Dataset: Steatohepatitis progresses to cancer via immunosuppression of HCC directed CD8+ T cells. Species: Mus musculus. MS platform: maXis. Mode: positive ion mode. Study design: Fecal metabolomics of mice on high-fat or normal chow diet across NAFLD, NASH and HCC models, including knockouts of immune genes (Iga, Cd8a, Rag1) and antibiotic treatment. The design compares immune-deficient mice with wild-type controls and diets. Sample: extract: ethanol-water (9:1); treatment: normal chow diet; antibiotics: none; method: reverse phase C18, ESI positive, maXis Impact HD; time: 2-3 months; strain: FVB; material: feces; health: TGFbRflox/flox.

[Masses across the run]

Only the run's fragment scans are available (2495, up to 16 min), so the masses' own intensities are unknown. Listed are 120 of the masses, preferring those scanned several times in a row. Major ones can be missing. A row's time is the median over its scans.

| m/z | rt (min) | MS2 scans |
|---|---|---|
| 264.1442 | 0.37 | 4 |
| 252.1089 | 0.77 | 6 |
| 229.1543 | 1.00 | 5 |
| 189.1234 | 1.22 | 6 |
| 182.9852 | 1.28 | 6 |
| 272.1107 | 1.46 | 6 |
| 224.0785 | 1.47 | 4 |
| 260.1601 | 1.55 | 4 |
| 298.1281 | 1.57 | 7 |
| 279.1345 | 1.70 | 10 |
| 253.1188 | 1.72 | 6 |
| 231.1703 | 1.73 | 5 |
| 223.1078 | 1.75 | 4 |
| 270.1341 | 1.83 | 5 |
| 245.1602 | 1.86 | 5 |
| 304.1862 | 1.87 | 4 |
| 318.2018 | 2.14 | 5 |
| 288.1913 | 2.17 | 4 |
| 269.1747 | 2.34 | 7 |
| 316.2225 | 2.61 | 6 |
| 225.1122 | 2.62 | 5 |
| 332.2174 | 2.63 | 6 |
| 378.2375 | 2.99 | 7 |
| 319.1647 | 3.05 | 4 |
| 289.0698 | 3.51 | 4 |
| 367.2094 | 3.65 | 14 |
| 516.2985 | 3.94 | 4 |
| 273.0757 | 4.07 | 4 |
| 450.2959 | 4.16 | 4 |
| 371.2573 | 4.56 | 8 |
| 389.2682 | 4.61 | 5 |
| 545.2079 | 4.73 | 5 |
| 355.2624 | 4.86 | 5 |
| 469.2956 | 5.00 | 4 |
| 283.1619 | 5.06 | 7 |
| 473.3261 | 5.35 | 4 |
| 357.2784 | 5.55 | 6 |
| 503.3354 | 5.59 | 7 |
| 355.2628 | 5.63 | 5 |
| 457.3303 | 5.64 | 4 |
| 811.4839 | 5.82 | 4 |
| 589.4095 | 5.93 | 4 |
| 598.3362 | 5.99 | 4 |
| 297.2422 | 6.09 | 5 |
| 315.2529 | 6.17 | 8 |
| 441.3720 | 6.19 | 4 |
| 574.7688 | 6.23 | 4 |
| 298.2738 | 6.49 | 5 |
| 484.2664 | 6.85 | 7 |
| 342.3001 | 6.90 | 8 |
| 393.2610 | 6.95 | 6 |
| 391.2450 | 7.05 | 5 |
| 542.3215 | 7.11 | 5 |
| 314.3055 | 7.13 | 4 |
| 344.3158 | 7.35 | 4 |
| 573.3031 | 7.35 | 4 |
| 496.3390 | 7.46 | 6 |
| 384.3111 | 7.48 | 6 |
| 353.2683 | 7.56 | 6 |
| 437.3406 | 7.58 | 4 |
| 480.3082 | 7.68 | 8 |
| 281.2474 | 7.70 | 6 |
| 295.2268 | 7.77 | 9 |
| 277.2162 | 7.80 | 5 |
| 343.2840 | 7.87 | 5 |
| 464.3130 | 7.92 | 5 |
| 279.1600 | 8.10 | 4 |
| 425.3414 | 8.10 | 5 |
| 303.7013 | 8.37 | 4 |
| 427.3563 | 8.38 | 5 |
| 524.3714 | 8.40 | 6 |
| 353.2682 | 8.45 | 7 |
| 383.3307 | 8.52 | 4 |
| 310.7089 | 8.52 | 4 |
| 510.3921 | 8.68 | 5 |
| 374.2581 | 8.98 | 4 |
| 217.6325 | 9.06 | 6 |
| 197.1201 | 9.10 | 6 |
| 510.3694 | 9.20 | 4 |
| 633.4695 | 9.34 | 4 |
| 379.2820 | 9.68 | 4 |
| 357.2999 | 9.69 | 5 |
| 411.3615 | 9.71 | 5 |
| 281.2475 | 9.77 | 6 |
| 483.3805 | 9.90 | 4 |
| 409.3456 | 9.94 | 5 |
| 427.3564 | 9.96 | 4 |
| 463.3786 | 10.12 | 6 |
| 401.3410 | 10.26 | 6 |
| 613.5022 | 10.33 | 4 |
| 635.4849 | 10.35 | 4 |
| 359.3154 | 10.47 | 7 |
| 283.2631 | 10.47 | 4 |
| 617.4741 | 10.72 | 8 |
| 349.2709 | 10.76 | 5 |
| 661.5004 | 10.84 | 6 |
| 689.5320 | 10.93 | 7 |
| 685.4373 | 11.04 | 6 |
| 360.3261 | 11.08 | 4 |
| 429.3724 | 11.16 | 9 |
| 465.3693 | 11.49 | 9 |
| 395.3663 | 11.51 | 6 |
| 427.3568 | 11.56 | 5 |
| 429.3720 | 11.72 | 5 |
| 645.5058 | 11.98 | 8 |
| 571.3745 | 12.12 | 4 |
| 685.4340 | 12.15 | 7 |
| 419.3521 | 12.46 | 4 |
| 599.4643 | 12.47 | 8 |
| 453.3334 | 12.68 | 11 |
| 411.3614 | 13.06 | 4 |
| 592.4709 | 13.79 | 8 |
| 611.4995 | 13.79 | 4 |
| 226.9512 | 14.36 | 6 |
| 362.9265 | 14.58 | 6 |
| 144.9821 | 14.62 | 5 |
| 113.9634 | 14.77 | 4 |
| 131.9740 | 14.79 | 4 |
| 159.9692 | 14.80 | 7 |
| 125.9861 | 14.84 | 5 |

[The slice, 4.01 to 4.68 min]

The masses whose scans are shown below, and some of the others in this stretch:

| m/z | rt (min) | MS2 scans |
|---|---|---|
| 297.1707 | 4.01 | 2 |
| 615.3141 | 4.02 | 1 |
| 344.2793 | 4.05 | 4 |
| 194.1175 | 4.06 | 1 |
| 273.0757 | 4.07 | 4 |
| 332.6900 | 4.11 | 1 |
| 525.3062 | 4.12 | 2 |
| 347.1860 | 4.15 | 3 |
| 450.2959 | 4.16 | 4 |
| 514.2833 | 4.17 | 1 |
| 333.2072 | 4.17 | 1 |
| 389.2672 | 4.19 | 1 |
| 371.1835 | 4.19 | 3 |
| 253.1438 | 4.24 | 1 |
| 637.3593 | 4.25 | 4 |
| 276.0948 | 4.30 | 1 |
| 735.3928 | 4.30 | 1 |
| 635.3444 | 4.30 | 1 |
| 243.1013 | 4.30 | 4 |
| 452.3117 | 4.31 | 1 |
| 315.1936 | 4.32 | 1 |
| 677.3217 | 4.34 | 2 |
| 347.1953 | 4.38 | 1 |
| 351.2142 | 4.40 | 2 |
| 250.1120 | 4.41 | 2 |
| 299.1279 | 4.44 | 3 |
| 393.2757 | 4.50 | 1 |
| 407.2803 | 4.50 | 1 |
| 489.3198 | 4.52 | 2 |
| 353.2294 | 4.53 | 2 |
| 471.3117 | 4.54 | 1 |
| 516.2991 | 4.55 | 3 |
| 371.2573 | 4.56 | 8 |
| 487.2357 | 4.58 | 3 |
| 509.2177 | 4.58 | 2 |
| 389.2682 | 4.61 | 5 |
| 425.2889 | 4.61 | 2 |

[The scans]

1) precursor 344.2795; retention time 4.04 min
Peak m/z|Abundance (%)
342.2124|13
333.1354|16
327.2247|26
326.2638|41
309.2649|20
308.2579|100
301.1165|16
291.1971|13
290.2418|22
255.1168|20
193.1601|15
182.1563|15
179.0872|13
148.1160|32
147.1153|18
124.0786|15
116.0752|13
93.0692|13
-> Ion formula C19H38NO4+; adduct and structure open. Some main peaks are unassigned, so the spectrum may be mixed.

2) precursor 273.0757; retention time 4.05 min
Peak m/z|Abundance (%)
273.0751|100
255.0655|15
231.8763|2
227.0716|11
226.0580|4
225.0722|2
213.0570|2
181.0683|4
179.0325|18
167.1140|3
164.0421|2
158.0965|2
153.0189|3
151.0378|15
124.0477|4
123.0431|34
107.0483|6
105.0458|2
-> Ion formula C15H13O5+; adduct and structure open. A better scan would help confirm this.
Ranked candidates for C15H12O5 [M+H]+: 22% BIDD:ER0071, O=C1c2c(O)cc(O)cc2OCC1c1ccc(O)cc1; 78% something else
Annotated peaks: 107.0483 = C7H7O+; 123.0431 = C7H7O2+; 151.0378 = C8H7O3+; 179.0325 = C9H7O4+ (loss of C6H6O); 255.0655 = C15H11O4+ (loss of H2O); 273.0751 = C15H13O5+ precursor

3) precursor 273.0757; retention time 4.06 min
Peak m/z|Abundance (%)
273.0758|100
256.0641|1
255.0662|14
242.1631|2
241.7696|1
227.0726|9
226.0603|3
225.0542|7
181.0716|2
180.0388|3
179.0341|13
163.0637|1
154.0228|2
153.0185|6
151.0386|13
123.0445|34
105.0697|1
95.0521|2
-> Ion formula C15H13O5+; adduct and structure open. A better scan would help confirm this.
Annotated peaks: 105.0697 = C8H9+; 123.0445 = C7H7O2+; 151.0386 = C8H7O3+; 153.0185 = C7H5O4+; 179.0341 = C9H7O4+ (loss of C6H6O); 225.0542 = C14H9O3+ (loss of CH4O2); 273.0758 = C15H13O5+ precursor

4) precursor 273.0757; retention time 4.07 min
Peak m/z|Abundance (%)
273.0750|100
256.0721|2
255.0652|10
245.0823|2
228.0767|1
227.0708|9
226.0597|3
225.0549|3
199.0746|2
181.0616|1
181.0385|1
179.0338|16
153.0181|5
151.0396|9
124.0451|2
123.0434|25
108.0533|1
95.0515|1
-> [M+H]+ of C15H12O5; best candidate, uncertain: BIDD:ER0071, O=C1c2c(O)cc(O)cc2OCC1c1ccc(O)cc1. Likely class: Isoflavonoids.
Ranked candidates for C15H12O5 [M+H]+: 50% BIDD:ER0071, O=C1c2c(O)cc(O)cc2OCC1c1ccc(O)cc1; 18% 6-Hydroxydihydrodaidzein, O=C1c2cc(O)c(O)cc2OCC1c1ccc(O)cc1; 5% 8-Hydroxydihydrodaidzein, O=C1c2ccc(O)c(O)c2OCC1c1ccc(O)cc1; 4% 7,8-dihydroxy-3-(4-hydroxyphenyl)-3,4-dihydrochromen-2-one, O=C1Oc2c(ccc(O)c2O)CC1c1ccc(O)cc1; 23% something else
Annotated peaks: 123.0434 = C7H7O2+; 153.0181 = C7H5O4+; 179.0338 = C9H7O4+ (loss of C6H6O); 199.0746 = C13H11O2+ (loss of C2H2O3); 225.0549 = C14H9O3+ (loss of CH4O2); 255.0652 = C15H11O4+ (loss of H2O); 273.0750 = C15H13O5+ precursor

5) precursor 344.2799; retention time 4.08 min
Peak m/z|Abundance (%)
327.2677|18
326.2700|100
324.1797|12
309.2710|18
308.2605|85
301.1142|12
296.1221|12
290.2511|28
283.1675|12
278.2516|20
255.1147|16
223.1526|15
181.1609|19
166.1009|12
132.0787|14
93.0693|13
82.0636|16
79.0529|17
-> Best ion formula, uncertain: C19H38NO4+.

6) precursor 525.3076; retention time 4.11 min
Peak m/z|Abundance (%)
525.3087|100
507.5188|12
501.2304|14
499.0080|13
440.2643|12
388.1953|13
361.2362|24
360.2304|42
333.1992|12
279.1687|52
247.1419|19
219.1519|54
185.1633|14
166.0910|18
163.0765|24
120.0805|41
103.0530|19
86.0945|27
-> Best ion formula, uncertain: C29H41N4O5+.

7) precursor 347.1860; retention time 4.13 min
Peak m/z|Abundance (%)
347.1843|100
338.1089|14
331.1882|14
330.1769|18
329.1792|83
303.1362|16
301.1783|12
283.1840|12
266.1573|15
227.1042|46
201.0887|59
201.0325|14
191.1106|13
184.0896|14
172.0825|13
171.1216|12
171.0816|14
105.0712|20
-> Ion formula C20H27O5+; adduct and structure open. A better scan would help confirm this. Some main peaks are unassigned, so the spectrum may be mixed.

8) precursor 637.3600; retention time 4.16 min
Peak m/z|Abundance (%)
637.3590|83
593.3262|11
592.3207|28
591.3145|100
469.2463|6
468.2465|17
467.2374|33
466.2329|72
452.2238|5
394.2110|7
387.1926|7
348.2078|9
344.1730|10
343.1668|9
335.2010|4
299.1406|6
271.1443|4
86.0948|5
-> Best ion formula, uncertain: C35H49N4O7+.
Annotated peaks: 271.1443 = C16H19N2O2+; 335.2010 = C23H27O2+; 344.1730 = C19H24N2O4+•; 394.2110 = C23H28N3O3+; 466.2329 = C26H32N3O5+; 468.2465 = C26H34N3O5+; 591.3145 = C33H43N4O6+ (loss of C2H6O); 637.3590 = C35H49N4O7+ precursor

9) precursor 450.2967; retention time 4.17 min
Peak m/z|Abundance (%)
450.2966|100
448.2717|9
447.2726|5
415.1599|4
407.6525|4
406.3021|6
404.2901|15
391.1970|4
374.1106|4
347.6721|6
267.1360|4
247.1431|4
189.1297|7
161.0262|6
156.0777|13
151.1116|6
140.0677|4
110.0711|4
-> Losses from the precursor: CH2O2 to 404.2901. Small ions: 151.1116 C10H15O+, 110.0711 C5H8N3+. No formula scored well. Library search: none.

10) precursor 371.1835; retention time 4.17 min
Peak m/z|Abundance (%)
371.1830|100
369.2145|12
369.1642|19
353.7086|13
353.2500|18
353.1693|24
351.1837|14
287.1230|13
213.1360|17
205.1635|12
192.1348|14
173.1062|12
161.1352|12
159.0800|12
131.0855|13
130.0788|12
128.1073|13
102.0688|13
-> Best ion formula, uncertain: C20H28NaO5+. A better scan would help confirm this.

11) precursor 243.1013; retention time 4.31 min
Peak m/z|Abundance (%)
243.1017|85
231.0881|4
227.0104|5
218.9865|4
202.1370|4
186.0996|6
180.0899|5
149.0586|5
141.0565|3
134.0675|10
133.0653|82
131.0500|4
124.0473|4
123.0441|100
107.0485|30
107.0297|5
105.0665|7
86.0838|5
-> Likely formula C15H14O3 ([M+H]+, ion C15H15O3+). A better scan would help confirm this.
Ranked candidates for C15H14O3 [M+H]+: 23% Equol, Oc1ccc(C2COc3cc(O)ccc3C2)cc1; 3% 2-(3-hydroxyphenyl)-3,4-dihydro-2H-chromen-7-ol, Oc1cccc(C2CCc3ccc(O)cc3O2)c1; 74% something else
Annotated peaks: 107.0485 = C7H7O+; 123.0441 = C7H7O2+; 133.0653 = C9H9O+; 149.0586 = C9H9O2+ (loss of C6H6O); 243.1017 = C15H15O3+ precursor

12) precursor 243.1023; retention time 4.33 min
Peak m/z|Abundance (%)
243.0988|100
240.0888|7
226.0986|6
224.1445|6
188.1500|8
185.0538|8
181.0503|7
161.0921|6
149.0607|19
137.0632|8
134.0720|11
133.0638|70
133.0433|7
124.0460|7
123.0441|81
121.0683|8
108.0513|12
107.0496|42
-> Small ions: 123.0441 C7H7O2+. No formula scored well. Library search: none.

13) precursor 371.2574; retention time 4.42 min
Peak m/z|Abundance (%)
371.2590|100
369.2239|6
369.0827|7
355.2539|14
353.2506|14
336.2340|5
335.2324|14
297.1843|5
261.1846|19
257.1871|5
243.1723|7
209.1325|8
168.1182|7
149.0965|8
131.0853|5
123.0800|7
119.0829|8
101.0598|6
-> Ion formula C24H35O3+; adduct and structure open.

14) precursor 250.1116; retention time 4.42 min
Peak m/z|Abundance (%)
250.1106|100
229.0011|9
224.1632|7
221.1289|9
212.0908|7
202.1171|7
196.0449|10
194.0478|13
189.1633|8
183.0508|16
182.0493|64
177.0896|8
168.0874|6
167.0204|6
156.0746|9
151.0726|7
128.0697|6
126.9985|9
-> Best ion formula, uncertain: C11H16N5S+. A better scan would help confirm this.

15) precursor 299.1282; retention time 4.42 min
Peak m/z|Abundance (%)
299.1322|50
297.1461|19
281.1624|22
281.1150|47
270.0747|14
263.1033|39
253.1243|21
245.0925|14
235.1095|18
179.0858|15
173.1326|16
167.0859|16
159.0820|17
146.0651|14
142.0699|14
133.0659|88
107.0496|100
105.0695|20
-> Losses from the precursor: C5H8O4 to 167.0859. Small ions: 173.1326 C13H17+, 105.0695 C8H9+. No formula scored well. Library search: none.

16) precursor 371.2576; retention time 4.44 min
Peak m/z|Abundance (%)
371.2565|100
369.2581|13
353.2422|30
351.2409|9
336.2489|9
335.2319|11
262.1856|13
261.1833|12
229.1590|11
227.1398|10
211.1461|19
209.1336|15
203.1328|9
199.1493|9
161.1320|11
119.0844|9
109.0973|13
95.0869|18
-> Ion formula C24H35O3+; adduct and structure open.

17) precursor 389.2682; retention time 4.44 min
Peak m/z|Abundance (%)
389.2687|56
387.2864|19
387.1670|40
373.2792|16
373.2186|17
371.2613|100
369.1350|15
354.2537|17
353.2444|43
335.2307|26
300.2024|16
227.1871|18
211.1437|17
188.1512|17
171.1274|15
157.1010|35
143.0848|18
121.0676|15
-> Best ion formula, uncertain: C24H37O4+.

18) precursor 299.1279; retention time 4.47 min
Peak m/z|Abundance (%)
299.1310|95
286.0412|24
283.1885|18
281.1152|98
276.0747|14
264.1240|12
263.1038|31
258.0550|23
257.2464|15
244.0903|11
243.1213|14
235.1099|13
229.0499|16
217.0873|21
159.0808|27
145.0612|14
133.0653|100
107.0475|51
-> No formula scored well. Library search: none.

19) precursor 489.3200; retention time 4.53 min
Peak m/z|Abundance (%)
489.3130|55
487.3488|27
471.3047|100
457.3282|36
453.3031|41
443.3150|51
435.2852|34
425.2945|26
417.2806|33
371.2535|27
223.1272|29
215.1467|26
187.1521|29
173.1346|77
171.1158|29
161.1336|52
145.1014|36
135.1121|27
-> Losses from the precursor: CH2O2 to 443.3150. Small ions: 171.1158 C13H15+, 145.1014 C11H13+, 135.1121 C5H15N2O2+. No formula scored well. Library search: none.

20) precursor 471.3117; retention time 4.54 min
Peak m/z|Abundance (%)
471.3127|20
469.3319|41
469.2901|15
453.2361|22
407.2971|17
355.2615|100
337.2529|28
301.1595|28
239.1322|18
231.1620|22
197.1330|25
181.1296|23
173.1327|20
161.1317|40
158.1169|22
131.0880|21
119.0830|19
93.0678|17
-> Best ion formula, uncertain: C29H43O5+. A better scan would help confirm this.

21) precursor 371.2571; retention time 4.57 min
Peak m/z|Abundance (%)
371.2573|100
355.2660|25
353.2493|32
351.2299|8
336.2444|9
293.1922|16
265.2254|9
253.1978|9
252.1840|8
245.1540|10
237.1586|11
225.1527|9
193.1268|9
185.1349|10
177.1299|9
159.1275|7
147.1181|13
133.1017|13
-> Best ion formula, uncertain: C24H35O3+.

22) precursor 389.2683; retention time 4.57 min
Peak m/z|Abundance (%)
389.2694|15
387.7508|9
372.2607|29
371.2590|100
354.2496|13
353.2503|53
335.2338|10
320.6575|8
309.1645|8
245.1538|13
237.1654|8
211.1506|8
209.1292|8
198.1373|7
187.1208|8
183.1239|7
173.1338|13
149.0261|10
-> Likely formula C24H36O4 ([M+H]+, ion C24H37O4+).

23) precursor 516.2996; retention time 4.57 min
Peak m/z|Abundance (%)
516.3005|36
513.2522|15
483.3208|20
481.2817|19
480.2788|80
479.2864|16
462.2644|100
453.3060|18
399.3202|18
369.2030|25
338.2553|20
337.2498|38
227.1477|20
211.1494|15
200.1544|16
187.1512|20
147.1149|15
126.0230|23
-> Likely formula C26H45NO7S ([M+H]+, ion C26H46NO7S+).

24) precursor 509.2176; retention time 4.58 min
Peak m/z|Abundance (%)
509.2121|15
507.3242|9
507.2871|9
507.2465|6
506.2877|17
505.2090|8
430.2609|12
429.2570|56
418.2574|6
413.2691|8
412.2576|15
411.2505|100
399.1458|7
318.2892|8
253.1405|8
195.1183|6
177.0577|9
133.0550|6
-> Likely formula C24H38O8S ([M+Na]+, ion C24H38NaO8S+). Likely class: Steroids and steroid derivatives.
Annotated peaks: 177.0577 = C7H13O3S+; 253.1405 = C12H22NaO4+; 399.1458 = C19H27O7S+; 411.2505 = C24H36NaO4+ (loss of H2O4S); 412.2576 = C24H37NaO4+•; 509.2121 = C24H38NaO8S+ precursor

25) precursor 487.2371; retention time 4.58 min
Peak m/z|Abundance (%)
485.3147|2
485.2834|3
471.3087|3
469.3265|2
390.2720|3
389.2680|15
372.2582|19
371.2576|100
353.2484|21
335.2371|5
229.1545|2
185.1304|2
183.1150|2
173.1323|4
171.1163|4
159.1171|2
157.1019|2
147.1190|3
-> Comes out with scan 24, and the two masses fit one molecule, C24H38O8S, as [M+Na]+ there and [M+H]+ here. That would make the ion C24H39O8S+.

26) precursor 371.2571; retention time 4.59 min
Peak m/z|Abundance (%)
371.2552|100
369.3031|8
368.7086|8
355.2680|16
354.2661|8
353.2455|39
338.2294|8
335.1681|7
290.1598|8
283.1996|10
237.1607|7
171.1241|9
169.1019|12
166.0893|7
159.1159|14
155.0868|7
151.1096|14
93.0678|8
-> Best ion formula, uncertain: C24H35O3+.

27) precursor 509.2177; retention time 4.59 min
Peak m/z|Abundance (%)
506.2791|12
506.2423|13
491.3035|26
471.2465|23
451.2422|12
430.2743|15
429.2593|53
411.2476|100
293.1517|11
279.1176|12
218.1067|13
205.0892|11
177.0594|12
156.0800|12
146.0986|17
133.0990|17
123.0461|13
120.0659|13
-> Best ion formula, uncertain: C24H38NaO8S+.

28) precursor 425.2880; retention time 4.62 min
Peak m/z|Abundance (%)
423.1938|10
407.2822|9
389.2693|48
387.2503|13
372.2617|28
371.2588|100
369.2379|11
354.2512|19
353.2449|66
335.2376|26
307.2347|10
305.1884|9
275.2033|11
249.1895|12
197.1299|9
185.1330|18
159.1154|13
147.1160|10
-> Best ion formula, uncertain: C24H41O6+.

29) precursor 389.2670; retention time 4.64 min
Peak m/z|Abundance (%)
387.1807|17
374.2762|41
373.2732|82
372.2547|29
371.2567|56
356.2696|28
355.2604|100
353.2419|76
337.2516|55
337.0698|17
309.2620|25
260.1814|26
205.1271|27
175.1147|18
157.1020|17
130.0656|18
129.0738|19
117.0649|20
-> Ion formula C24H37O4+; adduct and structure open. A better scan would help confirm this.

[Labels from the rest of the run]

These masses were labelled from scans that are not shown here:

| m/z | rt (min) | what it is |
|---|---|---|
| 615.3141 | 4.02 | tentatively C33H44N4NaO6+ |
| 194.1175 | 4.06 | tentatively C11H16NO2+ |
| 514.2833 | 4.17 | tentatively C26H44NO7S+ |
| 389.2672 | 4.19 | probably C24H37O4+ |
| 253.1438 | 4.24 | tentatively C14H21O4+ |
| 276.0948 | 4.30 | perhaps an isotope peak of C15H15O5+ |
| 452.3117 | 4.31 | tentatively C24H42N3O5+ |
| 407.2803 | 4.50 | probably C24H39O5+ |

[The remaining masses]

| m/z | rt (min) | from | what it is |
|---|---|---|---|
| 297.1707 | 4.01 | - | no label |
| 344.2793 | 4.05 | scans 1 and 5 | probably C19H38NO4+ (the spectrum may be mixed) |
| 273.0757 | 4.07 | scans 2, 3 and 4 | tentatively BIDD:ER0071, C15H12O5 [M+H]+ |
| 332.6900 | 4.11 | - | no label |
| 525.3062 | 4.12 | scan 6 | tentatively C29H41N4O5+ |
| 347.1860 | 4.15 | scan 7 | probably C20H27O5+ (the spectrum may be mixed) |
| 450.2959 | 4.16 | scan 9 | no label |
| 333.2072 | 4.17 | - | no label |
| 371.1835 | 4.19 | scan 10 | tentatively C20H28NaO5+ |
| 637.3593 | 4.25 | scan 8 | tentatively C35H49N4O7+ |
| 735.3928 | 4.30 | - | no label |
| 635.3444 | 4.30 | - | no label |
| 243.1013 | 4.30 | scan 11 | probably C15H14O3 [M+H]+ |
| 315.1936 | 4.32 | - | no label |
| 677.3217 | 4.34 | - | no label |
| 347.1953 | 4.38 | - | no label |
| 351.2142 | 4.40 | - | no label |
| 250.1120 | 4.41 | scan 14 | tentatively C11H16N5S+ |
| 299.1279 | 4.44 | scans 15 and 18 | no label |
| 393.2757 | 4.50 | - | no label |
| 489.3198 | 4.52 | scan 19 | no label |
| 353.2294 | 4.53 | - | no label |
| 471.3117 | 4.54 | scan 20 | tentatively C29H43O5+ |
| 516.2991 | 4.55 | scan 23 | probably C26H45NO7S [M+H]+ |
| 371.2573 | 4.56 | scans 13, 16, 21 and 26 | probably C24H35O3+ |
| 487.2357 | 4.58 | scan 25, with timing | probably [M+H]+ of the molecule that gives 509.2177 (C24H38O8S) |
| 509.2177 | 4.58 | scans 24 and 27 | probably C24H38O8S [M+Na]+ |
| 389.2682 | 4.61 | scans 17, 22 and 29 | probably C24H36O4 [M+H]+ |
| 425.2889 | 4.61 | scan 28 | tentatively C24H41O6+ |

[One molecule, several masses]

- At 4.58 min, 2 masses probably come from one molecule, C24H38O8S: 509.2177 [M+Na]+ and 487.2357 [M+H]+.